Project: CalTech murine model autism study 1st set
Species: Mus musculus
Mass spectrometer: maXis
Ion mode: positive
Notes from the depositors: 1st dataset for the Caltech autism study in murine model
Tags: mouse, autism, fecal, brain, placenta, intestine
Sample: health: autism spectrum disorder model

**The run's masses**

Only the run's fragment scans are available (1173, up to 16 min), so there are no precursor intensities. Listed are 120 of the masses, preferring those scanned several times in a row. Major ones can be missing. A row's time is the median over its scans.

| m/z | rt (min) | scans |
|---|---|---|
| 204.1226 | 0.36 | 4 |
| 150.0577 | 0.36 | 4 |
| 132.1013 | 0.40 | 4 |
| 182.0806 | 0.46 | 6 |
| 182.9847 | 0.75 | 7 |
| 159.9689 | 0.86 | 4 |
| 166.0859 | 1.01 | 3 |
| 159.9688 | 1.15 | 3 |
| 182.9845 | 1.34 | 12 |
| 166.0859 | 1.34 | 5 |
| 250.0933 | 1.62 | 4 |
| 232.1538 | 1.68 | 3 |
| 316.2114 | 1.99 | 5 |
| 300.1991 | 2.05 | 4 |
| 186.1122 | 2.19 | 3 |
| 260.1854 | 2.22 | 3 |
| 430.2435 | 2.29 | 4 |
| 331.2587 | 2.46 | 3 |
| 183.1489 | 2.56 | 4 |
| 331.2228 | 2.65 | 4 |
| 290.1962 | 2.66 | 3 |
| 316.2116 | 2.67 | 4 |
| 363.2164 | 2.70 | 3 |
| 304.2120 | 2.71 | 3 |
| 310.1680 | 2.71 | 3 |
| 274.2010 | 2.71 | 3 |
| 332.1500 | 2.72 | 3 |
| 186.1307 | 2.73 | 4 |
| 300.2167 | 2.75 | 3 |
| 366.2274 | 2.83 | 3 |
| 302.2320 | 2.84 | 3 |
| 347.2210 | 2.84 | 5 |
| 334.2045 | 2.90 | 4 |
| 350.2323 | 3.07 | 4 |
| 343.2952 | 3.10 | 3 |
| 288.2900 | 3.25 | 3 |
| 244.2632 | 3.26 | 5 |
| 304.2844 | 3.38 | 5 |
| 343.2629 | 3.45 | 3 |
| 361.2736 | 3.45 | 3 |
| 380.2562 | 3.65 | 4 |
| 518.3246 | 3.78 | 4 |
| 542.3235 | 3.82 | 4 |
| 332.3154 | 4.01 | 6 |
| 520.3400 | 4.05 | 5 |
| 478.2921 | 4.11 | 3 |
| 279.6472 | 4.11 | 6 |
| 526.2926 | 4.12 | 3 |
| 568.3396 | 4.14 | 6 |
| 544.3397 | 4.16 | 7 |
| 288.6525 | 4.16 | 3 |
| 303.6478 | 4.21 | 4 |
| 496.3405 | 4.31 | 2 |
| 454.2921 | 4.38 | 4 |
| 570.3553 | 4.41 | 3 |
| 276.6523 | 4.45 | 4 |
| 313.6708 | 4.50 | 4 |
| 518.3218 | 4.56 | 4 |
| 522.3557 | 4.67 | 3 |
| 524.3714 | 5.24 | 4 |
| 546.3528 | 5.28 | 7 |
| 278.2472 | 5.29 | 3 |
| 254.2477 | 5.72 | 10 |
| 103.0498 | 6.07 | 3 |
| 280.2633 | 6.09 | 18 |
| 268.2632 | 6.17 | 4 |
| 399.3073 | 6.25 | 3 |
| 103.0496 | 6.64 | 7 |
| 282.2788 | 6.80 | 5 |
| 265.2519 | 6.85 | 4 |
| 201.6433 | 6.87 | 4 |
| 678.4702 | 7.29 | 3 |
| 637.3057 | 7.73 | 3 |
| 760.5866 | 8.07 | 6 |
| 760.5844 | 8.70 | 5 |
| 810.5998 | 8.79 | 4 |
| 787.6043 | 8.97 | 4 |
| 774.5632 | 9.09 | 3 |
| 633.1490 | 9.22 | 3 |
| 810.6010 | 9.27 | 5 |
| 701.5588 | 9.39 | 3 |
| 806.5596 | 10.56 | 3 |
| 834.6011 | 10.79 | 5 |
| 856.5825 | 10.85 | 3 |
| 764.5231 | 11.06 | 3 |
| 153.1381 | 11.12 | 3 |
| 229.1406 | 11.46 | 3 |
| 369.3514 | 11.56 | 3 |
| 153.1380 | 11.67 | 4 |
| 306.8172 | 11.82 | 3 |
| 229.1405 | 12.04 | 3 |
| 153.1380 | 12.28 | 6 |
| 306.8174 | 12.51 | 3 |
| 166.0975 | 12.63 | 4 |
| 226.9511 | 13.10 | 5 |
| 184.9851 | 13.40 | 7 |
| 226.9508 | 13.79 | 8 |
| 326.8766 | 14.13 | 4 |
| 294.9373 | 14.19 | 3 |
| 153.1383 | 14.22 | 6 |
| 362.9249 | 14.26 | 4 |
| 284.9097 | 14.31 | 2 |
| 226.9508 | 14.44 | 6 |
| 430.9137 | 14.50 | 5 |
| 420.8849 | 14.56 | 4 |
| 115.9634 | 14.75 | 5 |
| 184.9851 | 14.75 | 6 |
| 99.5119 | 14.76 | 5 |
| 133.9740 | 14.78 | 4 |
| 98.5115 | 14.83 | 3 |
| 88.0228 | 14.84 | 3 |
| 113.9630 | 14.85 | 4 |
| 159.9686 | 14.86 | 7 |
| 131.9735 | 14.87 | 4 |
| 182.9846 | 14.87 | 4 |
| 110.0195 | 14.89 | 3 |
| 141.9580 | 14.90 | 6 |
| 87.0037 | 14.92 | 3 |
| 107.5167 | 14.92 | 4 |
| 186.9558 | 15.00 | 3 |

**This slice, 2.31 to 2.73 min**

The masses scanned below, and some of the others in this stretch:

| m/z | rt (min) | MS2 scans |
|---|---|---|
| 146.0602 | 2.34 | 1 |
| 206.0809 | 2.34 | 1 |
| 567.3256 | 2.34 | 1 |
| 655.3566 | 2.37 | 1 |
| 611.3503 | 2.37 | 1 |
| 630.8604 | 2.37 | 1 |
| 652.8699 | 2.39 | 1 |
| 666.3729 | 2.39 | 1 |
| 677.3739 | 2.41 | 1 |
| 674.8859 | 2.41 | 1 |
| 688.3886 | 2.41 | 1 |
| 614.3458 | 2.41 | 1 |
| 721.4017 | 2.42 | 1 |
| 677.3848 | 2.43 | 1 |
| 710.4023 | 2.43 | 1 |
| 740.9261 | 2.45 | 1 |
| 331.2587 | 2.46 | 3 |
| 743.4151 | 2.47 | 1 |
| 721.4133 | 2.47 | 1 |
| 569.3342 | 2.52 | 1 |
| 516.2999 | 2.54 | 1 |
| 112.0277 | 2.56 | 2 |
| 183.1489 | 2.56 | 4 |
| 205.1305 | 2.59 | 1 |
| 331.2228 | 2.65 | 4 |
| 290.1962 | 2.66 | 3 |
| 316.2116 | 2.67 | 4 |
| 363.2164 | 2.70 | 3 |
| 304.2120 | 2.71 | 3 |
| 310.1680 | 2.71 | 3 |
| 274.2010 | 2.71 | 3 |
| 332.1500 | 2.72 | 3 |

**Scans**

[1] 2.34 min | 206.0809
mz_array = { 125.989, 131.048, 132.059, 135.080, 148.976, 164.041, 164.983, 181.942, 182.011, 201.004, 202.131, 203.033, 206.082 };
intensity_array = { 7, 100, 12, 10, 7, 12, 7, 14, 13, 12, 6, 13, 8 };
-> Ion formula probably C11H12NO3+. (p = 0.83).
Fragment ions: 131.048 C9H7O+ loss of C2H5NO2 | 135.080 C9H11O+ loss of C2HNO2 | 206.082 C11H12NO3+ precursor

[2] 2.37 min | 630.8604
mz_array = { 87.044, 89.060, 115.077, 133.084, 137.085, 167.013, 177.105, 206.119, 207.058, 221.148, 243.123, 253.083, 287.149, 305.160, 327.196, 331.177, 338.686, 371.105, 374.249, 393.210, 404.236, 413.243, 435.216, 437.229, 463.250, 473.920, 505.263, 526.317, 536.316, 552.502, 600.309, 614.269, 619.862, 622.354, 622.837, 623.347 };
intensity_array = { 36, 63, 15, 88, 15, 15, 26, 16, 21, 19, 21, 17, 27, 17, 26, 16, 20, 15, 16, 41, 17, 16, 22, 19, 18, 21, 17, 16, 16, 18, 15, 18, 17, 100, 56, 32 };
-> Low-mass fragments fit 89.060 C4H9O2+, 87.044 C4H7O2+.

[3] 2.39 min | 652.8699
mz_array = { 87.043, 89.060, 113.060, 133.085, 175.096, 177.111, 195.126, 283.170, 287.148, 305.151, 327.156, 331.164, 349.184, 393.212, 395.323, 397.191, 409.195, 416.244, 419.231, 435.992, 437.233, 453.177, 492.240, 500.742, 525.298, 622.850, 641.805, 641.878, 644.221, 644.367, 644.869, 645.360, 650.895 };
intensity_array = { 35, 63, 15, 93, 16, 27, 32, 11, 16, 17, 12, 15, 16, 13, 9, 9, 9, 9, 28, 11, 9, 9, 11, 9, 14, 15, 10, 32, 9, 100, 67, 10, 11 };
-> Low-mass fragments fit 113.060 C6H9O2+, 89.060 C4H9O2+, 87.043 C4H7O2+.

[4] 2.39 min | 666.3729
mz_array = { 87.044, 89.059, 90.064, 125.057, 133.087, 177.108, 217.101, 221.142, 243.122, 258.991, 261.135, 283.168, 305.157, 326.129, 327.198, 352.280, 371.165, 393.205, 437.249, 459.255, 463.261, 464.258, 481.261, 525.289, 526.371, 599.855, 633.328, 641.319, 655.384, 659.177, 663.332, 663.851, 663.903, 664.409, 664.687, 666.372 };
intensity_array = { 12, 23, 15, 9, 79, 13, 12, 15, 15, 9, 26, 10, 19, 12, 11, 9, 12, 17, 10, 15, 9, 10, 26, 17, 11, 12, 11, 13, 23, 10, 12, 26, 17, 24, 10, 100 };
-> Low-mass fragments fit 89.059 C4H9O2+, 87.044 C4H7O2+.

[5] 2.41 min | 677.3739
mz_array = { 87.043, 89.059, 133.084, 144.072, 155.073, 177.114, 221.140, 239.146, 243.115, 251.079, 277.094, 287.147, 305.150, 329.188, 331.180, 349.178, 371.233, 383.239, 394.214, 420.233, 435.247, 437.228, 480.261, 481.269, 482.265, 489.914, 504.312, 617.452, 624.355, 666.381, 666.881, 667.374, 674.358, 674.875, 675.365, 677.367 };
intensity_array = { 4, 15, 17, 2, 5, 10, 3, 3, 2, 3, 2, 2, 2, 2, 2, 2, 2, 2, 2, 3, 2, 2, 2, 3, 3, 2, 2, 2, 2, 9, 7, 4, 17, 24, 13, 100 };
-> Low-mass fragments fit 89.059 C4H9O2+, 87.043 C4H7O2+.

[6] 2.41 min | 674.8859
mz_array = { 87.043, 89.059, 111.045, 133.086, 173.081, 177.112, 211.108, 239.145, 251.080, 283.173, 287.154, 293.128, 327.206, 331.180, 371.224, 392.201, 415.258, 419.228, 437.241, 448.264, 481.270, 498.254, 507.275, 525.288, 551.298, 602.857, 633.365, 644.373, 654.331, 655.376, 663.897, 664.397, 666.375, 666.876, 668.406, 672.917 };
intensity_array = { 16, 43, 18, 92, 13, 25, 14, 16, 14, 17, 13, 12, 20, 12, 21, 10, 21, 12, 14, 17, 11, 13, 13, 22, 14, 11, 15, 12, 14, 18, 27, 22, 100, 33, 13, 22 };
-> Low-mass fragments fit 111.045 C6H7O2+, 89.059 C4H9O2+, 87.043 C4H7O2+.

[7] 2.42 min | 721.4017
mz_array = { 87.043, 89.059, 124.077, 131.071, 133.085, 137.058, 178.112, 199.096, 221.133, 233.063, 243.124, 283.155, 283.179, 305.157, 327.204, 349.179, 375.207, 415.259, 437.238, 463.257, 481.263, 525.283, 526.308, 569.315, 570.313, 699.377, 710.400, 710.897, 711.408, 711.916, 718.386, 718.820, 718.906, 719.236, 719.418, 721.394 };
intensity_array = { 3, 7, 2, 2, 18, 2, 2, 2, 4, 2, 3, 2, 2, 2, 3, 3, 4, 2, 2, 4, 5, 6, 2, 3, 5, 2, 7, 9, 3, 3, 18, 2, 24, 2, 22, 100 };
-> Low-mass fragments fit 89.059 C4H9O2+, 87.043 C4H7O2+.

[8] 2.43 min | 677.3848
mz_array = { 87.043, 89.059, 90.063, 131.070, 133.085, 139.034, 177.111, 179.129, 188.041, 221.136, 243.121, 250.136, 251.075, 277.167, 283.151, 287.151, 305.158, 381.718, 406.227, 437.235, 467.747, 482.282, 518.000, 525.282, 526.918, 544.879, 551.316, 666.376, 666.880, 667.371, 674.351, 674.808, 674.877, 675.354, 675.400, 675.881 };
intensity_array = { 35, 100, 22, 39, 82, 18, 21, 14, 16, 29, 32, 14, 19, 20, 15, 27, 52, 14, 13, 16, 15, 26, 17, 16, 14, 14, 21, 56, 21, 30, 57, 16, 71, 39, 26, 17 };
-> Low-mass fragments fit 89.059 C4H9O2+, 87.043 C4H7O2+.

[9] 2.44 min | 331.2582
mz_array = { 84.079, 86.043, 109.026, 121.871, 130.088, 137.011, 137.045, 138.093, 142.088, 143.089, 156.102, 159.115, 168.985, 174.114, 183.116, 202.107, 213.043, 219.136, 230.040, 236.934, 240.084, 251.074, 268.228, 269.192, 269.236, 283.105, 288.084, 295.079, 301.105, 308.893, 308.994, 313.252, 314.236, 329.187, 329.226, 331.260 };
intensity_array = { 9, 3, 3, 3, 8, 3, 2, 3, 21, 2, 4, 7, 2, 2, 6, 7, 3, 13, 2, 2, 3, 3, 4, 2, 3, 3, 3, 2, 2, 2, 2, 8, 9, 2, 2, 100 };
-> Composition C17H35N2O4+; not identified further. This scan alone may not settle the call.

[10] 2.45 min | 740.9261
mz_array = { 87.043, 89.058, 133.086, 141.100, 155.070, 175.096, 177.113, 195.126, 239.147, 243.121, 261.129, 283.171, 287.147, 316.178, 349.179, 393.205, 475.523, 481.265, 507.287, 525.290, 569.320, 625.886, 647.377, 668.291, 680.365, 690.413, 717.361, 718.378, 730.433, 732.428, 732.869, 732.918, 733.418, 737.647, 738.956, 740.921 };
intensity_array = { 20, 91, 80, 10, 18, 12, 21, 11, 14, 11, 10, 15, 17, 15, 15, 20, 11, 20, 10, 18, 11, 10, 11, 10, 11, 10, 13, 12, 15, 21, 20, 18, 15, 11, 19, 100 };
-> Low-mass fragments fit 89.058 C4H9O2+, 87.043 C4H7O2+.

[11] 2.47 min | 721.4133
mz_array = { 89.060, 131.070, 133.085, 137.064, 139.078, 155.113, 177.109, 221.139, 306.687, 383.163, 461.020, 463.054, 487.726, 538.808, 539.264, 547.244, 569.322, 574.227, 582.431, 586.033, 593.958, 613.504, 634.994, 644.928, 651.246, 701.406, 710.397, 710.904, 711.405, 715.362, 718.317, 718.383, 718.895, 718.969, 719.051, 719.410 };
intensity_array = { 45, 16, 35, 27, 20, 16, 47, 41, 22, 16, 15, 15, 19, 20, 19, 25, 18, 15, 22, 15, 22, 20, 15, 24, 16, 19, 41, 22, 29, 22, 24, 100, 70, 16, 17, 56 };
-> Losses from the precursor: HF to 701.406. Low-mass fragments fit 89.060 C4H9O2+.

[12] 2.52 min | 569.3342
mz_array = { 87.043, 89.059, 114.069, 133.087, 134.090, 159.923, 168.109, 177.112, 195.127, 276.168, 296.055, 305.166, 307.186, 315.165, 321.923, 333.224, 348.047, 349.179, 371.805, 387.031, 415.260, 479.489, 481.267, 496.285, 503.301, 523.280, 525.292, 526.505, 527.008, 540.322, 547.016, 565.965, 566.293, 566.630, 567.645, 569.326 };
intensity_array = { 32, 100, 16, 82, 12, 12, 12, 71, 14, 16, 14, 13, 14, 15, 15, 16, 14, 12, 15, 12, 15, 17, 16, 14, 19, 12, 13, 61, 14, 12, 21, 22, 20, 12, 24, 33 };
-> Low-mass fragments fit 89.059 C4H9O2+, 87.043 C4H7O2+.

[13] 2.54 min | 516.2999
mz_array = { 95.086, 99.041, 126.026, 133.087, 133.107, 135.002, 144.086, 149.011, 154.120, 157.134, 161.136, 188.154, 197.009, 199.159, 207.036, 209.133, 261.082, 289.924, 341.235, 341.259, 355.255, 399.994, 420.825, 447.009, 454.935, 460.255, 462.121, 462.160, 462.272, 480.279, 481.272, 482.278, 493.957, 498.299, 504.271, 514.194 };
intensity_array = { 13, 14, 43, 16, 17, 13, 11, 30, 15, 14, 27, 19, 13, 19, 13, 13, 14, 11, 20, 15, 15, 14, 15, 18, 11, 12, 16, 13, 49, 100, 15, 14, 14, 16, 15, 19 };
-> Ion formula probably C26H46NO7S+.

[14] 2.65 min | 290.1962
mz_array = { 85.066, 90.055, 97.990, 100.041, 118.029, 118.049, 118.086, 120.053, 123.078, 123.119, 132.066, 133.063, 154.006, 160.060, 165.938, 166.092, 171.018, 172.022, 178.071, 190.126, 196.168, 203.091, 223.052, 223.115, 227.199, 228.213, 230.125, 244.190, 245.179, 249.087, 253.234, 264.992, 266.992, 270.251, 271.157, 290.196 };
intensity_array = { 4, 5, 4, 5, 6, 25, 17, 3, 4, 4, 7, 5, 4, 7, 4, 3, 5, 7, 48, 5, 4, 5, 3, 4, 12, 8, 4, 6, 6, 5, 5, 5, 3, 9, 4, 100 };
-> C14H28NO5+; most likely C14H27NO5 as [M+H]+. No structure assigned. (p = 0.79).
Fragment ions: 85.066 C5H9O+ | 90.055 C3H8NO2+ | 118.029 C7H4NO+ | 118.049 C4H8NO3+ | 118.086 C5H12NO2+ | 160.060 C6H10NO4+ | 178.071 C6H12NO5+ | 196.168 C12H22NO+ loss of C2H6O4 | 203.091 C9H15O5+ loss of C5H13N | 244.190 C13H26NO3+ loss of CH2O2 | 290.196 C14H28NO5+ precursor
Ranked candidates for C14H27NO5 [M+H]+: 0.19 ditert-butyl (2S)-2-(2-hydroxyethylamino)butanedioate, CC(C)(C)OC(=O)CC(NCCO)C(=O)OC(C)(C)C | 0.04 CC(O)N(CC(=O)OC(C)(C)C)CC(=O)OC(C)(C)C | 0.04 CC(C)(C)OC(=O)CN(CCO)CC(=O)OC(C)(C)C | 0.73 none of these

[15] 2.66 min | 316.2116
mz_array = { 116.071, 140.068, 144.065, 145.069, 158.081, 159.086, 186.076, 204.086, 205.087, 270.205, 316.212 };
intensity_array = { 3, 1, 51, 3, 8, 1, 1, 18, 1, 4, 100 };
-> C16H30NO5+; most likely C16H29NO5 as [M+H]+. No structure assigned. (p = 0.99). Likely class: Carboxylic acids and derivatives.
Fragment ions: 116.071 C5H10NO2+ | 144.065 C6H10NO3+ | 158.081 C7H12NO3+ | 204.086 C8H14NO5+ | 270.205 C15H28NO3+ loss of CH2O2 | 316.212 C16H30NO5+ precursor

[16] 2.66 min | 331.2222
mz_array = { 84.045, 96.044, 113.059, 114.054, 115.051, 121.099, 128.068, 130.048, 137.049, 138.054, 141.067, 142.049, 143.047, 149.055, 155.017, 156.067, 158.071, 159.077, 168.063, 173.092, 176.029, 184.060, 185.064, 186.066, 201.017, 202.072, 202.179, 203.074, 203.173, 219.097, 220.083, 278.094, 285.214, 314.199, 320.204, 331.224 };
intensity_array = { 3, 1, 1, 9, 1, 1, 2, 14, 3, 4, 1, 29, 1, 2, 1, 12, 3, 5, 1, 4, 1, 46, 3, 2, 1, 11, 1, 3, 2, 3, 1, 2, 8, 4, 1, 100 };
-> Low-mass fragments fit 142.049 C6H8NO3+, 84.045 C4H6NO+.

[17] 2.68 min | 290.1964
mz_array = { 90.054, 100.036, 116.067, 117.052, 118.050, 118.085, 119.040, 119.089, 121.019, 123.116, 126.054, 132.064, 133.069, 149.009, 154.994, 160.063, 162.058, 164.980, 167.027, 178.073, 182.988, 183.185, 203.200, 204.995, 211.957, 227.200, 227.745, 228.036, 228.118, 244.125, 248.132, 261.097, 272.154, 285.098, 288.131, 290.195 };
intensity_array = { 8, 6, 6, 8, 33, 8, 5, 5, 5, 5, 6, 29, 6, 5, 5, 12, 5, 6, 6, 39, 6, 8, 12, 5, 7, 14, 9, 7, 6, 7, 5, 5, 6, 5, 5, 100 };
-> Ion formula probably C14H28NO5+. This scan alone may not settle the call.

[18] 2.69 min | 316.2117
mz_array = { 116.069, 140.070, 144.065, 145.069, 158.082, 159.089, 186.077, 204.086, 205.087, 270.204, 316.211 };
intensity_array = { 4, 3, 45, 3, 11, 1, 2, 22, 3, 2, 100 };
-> C16H30NO5+; most likely C16H29NO5 as [M+H]+. No structure assigned. (p = 0.98). Likely class: Carboxylic acids and derivatives.
Fragment ions: 140.070 C7H10NO2+ | 144.065 C6H10NO3+ | 158.082 C7H12NO3+ | 204.086 C8H14NO5+ | 270.204 C15H28NO3+ loss of CH2O2 | 316.211 C16H30NO5+ precursor

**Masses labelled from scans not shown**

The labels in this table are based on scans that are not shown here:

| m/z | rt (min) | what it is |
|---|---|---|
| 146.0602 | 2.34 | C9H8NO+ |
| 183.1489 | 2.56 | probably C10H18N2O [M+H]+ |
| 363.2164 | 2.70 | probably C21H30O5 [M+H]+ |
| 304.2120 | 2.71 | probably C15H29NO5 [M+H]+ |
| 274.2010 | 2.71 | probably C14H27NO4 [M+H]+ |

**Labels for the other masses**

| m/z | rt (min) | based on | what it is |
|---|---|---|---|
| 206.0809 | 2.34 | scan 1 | tentatively C11H12NO3+ |
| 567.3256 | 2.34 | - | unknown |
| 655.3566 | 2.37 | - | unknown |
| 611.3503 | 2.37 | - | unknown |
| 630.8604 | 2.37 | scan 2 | unknown |
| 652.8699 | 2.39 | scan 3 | unknown |
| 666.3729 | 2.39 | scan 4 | unknown |
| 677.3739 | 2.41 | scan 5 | unknown |
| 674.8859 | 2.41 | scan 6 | unknown |
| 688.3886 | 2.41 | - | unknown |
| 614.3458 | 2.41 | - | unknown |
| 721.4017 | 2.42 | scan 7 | unknown |
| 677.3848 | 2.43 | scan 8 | unknown |
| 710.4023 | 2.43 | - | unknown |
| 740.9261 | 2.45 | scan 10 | unknown |
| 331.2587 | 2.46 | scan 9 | probably C17H35N2O4+ |
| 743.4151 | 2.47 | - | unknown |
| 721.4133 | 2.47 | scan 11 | unknown |
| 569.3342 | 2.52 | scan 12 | unknown |
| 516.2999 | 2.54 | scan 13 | tentatively C26H46NO7S+ |
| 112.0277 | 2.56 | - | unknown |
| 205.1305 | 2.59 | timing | probably [M+Na]+ of the molecule that gives 183.1489 (C10H18N2O) |
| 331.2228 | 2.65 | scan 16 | unknown |
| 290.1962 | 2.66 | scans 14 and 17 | probably C14H27NO5 [M+H]+ |
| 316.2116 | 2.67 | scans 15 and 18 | probably C16H29NO5 [M+H]+ |
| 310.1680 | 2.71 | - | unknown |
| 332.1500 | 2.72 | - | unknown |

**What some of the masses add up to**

- At 2.56 min, 2 masses probably come from one molecule, C10H18N2O: 183.1489 [M+H]+ and 205.1305 [M+Na]+.